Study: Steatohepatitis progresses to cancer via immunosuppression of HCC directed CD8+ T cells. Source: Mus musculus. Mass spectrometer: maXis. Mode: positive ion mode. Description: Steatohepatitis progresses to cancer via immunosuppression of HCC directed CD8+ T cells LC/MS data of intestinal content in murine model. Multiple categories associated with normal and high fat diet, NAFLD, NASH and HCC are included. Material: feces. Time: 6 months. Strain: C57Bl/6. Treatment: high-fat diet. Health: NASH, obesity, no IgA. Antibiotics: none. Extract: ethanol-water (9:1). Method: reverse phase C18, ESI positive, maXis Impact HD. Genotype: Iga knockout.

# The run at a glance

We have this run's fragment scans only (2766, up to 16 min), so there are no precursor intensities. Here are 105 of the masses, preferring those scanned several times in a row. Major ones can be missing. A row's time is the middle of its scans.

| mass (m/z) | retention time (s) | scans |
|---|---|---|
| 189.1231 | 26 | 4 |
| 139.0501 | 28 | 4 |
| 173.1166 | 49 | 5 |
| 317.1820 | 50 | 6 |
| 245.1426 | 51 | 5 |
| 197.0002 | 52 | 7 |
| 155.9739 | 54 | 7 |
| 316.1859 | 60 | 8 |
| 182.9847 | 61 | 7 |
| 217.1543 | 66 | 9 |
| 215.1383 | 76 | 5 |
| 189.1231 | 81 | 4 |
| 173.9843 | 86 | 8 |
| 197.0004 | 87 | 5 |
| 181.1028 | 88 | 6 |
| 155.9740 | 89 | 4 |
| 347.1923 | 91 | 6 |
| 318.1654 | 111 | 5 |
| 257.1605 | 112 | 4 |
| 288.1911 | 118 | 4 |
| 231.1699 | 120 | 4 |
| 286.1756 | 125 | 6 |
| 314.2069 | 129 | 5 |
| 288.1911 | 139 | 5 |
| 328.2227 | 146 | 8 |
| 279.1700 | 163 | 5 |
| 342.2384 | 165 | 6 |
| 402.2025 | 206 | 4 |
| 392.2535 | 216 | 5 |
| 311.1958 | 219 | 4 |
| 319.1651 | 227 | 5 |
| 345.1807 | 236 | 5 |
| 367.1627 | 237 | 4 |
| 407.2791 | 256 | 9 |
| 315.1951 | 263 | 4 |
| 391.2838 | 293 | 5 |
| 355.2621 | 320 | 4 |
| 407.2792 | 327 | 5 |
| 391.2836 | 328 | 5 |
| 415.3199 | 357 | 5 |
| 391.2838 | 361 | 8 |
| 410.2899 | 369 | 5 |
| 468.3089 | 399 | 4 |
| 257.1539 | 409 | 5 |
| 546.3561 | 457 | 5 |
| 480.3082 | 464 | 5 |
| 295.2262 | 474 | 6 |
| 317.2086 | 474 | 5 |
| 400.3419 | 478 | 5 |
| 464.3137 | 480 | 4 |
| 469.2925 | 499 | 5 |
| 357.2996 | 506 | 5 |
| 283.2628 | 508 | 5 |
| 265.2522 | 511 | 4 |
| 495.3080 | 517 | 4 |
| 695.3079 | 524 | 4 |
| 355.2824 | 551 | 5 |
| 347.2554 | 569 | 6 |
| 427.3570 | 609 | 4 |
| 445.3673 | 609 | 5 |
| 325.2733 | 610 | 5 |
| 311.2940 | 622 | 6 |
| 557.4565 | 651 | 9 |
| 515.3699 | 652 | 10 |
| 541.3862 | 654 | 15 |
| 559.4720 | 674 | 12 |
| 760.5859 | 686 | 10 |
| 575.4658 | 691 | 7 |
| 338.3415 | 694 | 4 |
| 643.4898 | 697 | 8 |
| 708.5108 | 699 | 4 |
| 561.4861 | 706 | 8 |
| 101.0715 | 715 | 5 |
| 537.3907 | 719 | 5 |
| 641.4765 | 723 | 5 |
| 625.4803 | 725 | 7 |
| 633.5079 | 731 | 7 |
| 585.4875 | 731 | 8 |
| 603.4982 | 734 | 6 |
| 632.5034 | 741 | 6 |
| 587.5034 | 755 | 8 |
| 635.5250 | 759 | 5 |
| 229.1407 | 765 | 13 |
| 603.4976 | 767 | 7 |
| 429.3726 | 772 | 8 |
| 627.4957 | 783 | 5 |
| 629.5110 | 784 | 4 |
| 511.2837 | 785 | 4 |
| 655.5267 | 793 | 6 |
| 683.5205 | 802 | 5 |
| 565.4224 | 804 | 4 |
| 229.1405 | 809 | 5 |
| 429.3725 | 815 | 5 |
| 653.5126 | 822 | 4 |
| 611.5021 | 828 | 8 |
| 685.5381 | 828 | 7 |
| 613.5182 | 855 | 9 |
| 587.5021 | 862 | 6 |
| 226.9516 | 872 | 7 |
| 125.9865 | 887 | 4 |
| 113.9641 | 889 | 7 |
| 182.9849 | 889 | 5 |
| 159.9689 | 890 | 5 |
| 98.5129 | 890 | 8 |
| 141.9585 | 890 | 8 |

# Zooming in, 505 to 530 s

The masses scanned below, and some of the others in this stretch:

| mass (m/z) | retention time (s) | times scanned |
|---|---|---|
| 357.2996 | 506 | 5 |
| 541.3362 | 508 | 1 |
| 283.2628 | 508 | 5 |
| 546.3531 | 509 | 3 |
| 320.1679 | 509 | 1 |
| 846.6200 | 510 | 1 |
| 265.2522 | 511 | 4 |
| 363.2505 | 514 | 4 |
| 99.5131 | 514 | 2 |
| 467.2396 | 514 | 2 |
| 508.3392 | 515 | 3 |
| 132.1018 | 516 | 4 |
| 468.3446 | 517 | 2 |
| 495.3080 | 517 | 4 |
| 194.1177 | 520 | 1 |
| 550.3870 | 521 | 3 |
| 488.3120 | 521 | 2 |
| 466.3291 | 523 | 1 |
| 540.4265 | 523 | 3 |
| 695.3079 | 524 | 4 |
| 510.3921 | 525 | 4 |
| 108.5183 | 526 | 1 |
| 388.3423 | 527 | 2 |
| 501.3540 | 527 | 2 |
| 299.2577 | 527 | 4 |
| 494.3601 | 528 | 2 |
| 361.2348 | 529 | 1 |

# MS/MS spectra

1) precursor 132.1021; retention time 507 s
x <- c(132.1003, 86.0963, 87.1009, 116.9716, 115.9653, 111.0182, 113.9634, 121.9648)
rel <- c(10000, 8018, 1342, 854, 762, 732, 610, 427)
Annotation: Precursor loses CH2O2 to 86.0963. Fragments with one fitting formula: 86.0963 C5H12N+. Possible markers: 86.0963 (leucine or isoleucine immonium). Tentative formulas, best first: C6H14NO2+ 0.23. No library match.

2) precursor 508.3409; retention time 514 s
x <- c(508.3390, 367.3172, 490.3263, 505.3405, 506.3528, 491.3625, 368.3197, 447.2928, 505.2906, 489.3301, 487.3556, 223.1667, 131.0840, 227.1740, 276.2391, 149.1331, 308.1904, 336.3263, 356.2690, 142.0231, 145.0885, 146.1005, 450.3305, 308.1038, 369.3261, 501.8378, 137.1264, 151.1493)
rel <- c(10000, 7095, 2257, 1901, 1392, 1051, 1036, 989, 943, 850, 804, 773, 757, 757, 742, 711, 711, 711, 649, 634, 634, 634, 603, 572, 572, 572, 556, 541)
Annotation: Tentative composition C25H51NO7P+.

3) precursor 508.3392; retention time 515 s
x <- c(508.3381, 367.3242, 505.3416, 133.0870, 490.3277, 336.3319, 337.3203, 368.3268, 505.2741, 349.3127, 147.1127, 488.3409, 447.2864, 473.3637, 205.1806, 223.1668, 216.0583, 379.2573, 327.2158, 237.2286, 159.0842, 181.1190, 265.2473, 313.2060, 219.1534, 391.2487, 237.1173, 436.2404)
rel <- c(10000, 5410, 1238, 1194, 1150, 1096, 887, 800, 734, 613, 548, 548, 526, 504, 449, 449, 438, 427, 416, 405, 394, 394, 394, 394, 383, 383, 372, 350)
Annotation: Tentative composition C25H51NO7P+.

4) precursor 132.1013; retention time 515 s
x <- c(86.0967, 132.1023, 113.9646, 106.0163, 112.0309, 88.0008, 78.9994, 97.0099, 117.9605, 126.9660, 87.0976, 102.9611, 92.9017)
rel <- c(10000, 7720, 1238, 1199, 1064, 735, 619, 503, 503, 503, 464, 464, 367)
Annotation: Tentatively Leucine, CC(C)CC(N)C(=O)O or a related isomer (C6H13NO2, [M+H]+). Class: Carboxylic acids and derivatives. A better scan would help confirm this.
Peak assignments: 86.0967 C5H12N+ loss of CH2O2; 132.1023 C6H14NO2+ precursor

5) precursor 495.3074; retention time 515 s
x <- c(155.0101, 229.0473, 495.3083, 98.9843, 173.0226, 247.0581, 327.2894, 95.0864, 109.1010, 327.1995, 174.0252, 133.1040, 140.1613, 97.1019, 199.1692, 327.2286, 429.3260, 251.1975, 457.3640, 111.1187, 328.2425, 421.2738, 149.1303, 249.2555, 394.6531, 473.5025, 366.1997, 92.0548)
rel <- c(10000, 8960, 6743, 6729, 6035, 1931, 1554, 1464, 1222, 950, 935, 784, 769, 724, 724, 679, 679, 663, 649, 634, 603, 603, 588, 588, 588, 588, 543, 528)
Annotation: Probably LPG O-18:2, C24H47O8P, as [M+H]+.
Peak assignments: 95.0864 C7H11+; 97.1019 C7H13+; 98.9843 H4O4P+; 109.1010 C8H13+; 155.0101 C3H8O5P+; 199.1692 C12H23O2+; 229.0473 C6H14O7P+; 247.0581 C6H16O8P+; 327.2286 C15H36O5P+; 327.2894 C20H39O3+; 495.3083 C24H48O8P+ precursor

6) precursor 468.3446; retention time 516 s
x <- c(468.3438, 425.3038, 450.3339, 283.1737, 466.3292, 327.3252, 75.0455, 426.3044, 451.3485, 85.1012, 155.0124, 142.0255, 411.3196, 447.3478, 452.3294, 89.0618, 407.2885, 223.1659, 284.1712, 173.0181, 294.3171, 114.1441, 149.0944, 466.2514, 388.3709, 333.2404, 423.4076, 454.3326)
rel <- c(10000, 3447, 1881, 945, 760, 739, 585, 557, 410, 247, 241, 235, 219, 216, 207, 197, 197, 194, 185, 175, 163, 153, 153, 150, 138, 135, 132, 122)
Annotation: A weak lead: LPE O-18:0, C23H50NO6P, [M+H]+. A better scan would help confirm this.
Peak assignments: 85.1012 C6H13+; 142.0255 C2H9NO4P+; 327.3252 C21H43O2+; 425.3038 C21H46O6P+ loss of C2H5N; 450.3339 C23H49NO5P+ loss of H2O; 468.3438 C23H51NO6P+ precursor

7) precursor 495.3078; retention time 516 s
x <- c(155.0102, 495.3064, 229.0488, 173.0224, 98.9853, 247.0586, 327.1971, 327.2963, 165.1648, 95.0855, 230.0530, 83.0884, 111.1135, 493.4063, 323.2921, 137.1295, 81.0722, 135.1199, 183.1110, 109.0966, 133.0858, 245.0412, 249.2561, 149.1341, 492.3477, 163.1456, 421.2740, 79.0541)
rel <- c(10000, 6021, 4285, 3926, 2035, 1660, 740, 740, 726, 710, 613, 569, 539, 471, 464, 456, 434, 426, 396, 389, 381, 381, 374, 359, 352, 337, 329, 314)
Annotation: Tentative composition C24H48O8P+. A better scan would help confirm this.
Peak assignments: 95.0855 C7H11+; 155.0102 C3H8O5P+; 247.0586 C6H16O8P+; 495.3064 C24H48O8P+ precursor

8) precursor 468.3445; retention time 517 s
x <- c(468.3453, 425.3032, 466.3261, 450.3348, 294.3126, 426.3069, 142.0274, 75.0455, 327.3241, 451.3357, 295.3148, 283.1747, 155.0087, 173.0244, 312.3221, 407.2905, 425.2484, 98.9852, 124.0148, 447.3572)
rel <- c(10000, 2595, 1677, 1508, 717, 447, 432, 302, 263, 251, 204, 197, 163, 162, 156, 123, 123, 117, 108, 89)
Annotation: Probably LPE O-18:0, C23H50NO6P, as [M+H]+. A better scan would help confirm this.
Peak assignments: 124.0148 C2H7NO3P+; 327.3241 C21H43O2+; 407.2905 C21H44O5P+ loss of C2H7NO; 425.3032 C21H46O6P+ loss of C2H5N; 450.3348 C23H49NO5P+ loss of H2O; 468.3453 C23H51NO6P+ precursor

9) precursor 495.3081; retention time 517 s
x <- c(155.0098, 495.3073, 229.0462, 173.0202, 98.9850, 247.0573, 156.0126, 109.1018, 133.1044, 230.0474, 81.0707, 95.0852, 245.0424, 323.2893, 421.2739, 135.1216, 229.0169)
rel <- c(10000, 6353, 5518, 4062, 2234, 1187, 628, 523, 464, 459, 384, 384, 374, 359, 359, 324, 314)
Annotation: Probably LPG O-18:2, C24H47O8P, as [M+H]+.
Peak assignments: 98.9850 H4O4P+; 109.1018 C8H13+; 155.0098 C3H8O5P+; 173.0202 C3H10O6P+; 229.0462 C6H14O7P+; 247.0573 C6H16O8P+; 495.3073 C24H48O8P+ precursor

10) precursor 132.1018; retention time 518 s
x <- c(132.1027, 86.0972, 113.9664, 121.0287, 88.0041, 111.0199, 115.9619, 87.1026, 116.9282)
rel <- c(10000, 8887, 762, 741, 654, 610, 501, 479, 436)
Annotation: Tentatively Leucine, CC(C)CC(N)C(=O)O or a related isomer (C6H13NO2, [M+H]+). Class: Carboxylic acids and derivatives. A better scan would help confirm this.
Peak assignments: 86.0972 C5H12N+ loss of CH2O2; 132.1027 C6H14NO2+ precursor

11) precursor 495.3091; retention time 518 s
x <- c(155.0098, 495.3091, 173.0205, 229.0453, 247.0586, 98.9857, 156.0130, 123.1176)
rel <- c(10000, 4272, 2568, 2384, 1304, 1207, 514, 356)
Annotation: Tentative composition C24H48O8P+. A better scan would help confirm this.
Peak assignments: 155.0098 C3H8O5P+; 173.0205 C3H10O6P+; 247.0586 C6H16O8P+; 495.3091 C24H48O8P+ precursor

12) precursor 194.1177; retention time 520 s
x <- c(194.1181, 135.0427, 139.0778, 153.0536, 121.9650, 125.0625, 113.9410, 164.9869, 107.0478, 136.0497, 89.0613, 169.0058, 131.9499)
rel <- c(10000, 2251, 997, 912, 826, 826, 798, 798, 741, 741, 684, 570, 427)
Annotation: Tentative composition C11H16NO2+.

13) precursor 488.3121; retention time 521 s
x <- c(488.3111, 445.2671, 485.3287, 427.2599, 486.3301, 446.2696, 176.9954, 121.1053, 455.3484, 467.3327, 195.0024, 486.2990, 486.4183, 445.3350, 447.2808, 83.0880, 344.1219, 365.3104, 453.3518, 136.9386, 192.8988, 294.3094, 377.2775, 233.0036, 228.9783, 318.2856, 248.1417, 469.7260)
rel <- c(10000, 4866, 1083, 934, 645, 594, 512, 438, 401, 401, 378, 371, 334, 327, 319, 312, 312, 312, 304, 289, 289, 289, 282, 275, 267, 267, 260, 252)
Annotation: A weak lead: LPE O-18:1, C23H48NO6P, [M+Na]+.
Peak assignments: 195.0024 C3H9NaO6P+; 427.2599 C21H41NaO5P+ loss of C2H7NO; 445.2671 C21H43NaO6P+ loss of C2H5N; 488.3111 C23H48NNaO6P+ precursor

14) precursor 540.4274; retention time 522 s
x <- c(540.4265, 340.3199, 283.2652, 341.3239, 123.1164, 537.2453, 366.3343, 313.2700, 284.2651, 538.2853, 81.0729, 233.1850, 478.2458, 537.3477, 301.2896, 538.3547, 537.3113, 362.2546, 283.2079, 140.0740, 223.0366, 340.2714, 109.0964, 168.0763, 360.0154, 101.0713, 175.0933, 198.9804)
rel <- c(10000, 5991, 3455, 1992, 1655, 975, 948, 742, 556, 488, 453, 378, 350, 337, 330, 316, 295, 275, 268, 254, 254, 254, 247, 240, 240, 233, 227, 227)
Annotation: Tentative composition C31H58NO6+. A better scan would help confirm this.

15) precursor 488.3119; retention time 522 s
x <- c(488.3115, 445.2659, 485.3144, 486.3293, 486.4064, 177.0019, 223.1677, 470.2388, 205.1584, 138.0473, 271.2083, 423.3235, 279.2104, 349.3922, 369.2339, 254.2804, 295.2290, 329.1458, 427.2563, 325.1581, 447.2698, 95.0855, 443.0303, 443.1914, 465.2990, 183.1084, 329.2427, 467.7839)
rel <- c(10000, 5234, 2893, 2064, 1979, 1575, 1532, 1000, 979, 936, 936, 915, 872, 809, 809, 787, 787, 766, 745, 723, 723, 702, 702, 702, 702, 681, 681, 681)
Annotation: Ion formula C23H48NNaO6P+; adduct and structure open. A better scan would help confirm this.

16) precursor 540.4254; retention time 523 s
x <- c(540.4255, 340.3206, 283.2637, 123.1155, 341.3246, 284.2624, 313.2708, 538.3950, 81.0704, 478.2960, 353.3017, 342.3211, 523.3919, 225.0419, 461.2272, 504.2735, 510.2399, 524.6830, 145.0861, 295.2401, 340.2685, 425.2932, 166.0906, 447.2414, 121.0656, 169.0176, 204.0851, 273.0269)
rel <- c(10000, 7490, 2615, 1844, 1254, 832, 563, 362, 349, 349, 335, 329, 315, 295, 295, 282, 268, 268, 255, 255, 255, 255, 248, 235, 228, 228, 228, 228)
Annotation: Tentative composition C31H58NO6+. A better scan would help confirm this.
Peak assignments: 81.0704 C6H9+; 283.2637 C18H35O2+; 340.3206 C21H42NO2+; 540.4255 C31H58NO6+ precursor

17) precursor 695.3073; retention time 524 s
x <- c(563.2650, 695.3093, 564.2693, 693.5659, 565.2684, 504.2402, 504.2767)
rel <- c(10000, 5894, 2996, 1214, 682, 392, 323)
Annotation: Ion C39H43N4O8+, likely [M+H]+ of C39H42N4O8; structure open.
Chance of each structure for C39H42N4O8 [M+H]+: C=Cc1c(C)c2cc3[nH]c(cc4nc(cc5nc(cc1[nH]2)C(C)=C5CCC(=O)OC1OC(CO)C(O)C1O)C(CCC(=O)O)=C4C)c(C)c3C=C (0.41); C=CC1=C(C)C2=CC3=NC(=CC4=NC(=CC5=NC(=CC1=N2)C(C)=C5CC)C(C)=C4CCC(=O)O)C(CCC(=O)OC1OCC(O)C(O)C1O)=C3C (in silico) (0.03); not listed (0.56)
Peak assignments: 563.2650 C34H35N4O4+; 695.3093 C39H43N4O8+ precursor

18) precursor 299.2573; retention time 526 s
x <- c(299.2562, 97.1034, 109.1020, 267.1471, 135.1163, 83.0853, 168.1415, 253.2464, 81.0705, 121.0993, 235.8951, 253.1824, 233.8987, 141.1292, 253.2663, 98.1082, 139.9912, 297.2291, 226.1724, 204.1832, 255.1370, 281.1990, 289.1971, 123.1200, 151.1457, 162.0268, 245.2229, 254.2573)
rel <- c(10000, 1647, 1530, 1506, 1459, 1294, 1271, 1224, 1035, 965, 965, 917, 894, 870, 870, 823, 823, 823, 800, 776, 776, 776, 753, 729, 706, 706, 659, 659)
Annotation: Ion formula C18H35O3+; adduct and structure open.

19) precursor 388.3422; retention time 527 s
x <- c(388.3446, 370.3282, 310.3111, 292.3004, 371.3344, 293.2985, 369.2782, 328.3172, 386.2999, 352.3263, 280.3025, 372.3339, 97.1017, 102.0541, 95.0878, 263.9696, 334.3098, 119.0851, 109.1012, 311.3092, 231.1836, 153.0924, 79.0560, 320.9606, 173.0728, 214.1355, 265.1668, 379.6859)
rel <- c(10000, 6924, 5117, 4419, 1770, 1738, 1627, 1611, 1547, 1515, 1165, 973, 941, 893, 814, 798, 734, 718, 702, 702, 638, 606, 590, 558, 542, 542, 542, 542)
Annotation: Precursor loses 3 H2O to 334.3098. Fragments with one fitting formula: 119.0851 C9H11+, 109.1012 C8H13+, 97.1017 C7H13+. Formula: undetermined. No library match.

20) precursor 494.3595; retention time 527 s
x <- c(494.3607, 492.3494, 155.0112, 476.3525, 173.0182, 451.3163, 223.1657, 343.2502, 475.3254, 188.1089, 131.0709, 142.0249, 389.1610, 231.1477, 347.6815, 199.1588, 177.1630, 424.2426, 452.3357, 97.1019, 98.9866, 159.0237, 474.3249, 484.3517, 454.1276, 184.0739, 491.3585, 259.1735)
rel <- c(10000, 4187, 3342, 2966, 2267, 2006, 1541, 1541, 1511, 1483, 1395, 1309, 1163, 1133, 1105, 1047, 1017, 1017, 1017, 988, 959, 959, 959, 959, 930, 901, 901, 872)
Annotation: Tentative composition C25H53NO6P+.

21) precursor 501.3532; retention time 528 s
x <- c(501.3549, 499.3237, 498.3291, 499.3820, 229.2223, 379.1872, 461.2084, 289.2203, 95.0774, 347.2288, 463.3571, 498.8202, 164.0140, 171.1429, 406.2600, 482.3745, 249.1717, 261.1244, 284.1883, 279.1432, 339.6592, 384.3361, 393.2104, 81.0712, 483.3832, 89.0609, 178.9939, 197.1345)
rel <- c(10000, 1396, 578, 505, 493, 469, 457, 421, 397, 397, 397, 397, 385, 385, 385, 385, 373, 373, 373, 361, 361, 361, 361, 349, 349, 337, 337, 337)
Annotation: Tentative composition C29H50NaO5+. Another ion of the same compound would help confirm this.

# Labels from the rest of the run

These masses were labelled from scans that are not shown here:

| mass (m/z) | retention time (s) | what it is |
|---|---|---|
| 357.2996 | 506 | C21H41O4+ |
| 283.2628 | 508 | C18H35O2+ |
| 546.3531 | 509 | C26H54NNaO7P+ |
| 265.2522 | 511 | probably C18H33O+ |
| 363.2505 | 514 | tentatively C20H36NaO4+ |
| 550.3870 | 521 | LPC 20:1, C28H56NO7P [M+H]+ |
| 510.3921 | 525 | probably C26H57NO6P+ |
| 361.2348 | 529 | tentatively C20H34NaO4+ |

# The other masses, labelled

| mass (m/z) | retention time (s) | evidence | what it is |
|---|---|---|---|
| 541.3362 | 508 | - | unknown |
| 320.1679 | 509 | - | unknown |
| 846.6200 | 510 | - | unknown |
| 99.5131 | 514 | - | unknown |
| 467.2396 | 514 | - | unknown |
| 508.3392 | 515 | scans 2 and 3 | tentatively C25H51NO7P+ |
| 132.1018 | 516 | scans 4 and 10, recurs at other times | tentatively Leucine or an isomer, C6H13NO2 [M+H]+ (perhaps background, or a peak's tail) |
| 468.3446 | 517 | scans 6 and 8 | likely LPE O-18:0, C23H50NO6P [M+H]+ |
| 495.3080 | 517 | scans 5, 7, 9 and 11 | likely LPG O-18:2, C24H47O8P [M+H]+ |
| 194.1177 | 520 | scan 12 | tentatively C11H16NO2+ |
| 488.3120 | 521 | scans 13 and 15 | tentatively LPE O-18:1, C23H48NO6P [M+Na]+ |
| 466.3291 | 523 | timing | probably [M+H]+ of the molecule that gives 488.3120 (tentatively LPE O-18:1) |
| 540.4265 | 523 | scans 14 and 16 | tentatively C31H58NO6+ |
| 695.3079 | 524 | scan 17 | probably C39H42N4O8 [M+H]+ |
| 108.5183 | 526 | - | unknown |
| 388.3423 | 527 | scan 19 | unknown |
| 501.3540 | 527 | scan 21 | tentatively C29H50NaO5+ |
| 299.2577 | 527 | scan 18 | probably C18H35O3+ |
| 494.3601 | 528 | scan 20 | tentatively C25H53NO6P+ |

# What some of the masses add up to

- At 521 s, 2 masses probably come from one molecule, tentatively LPE O-18:1 (C23H48NO6P): 488.3120 [M+Na]+ and 466.3291 [M+H]+.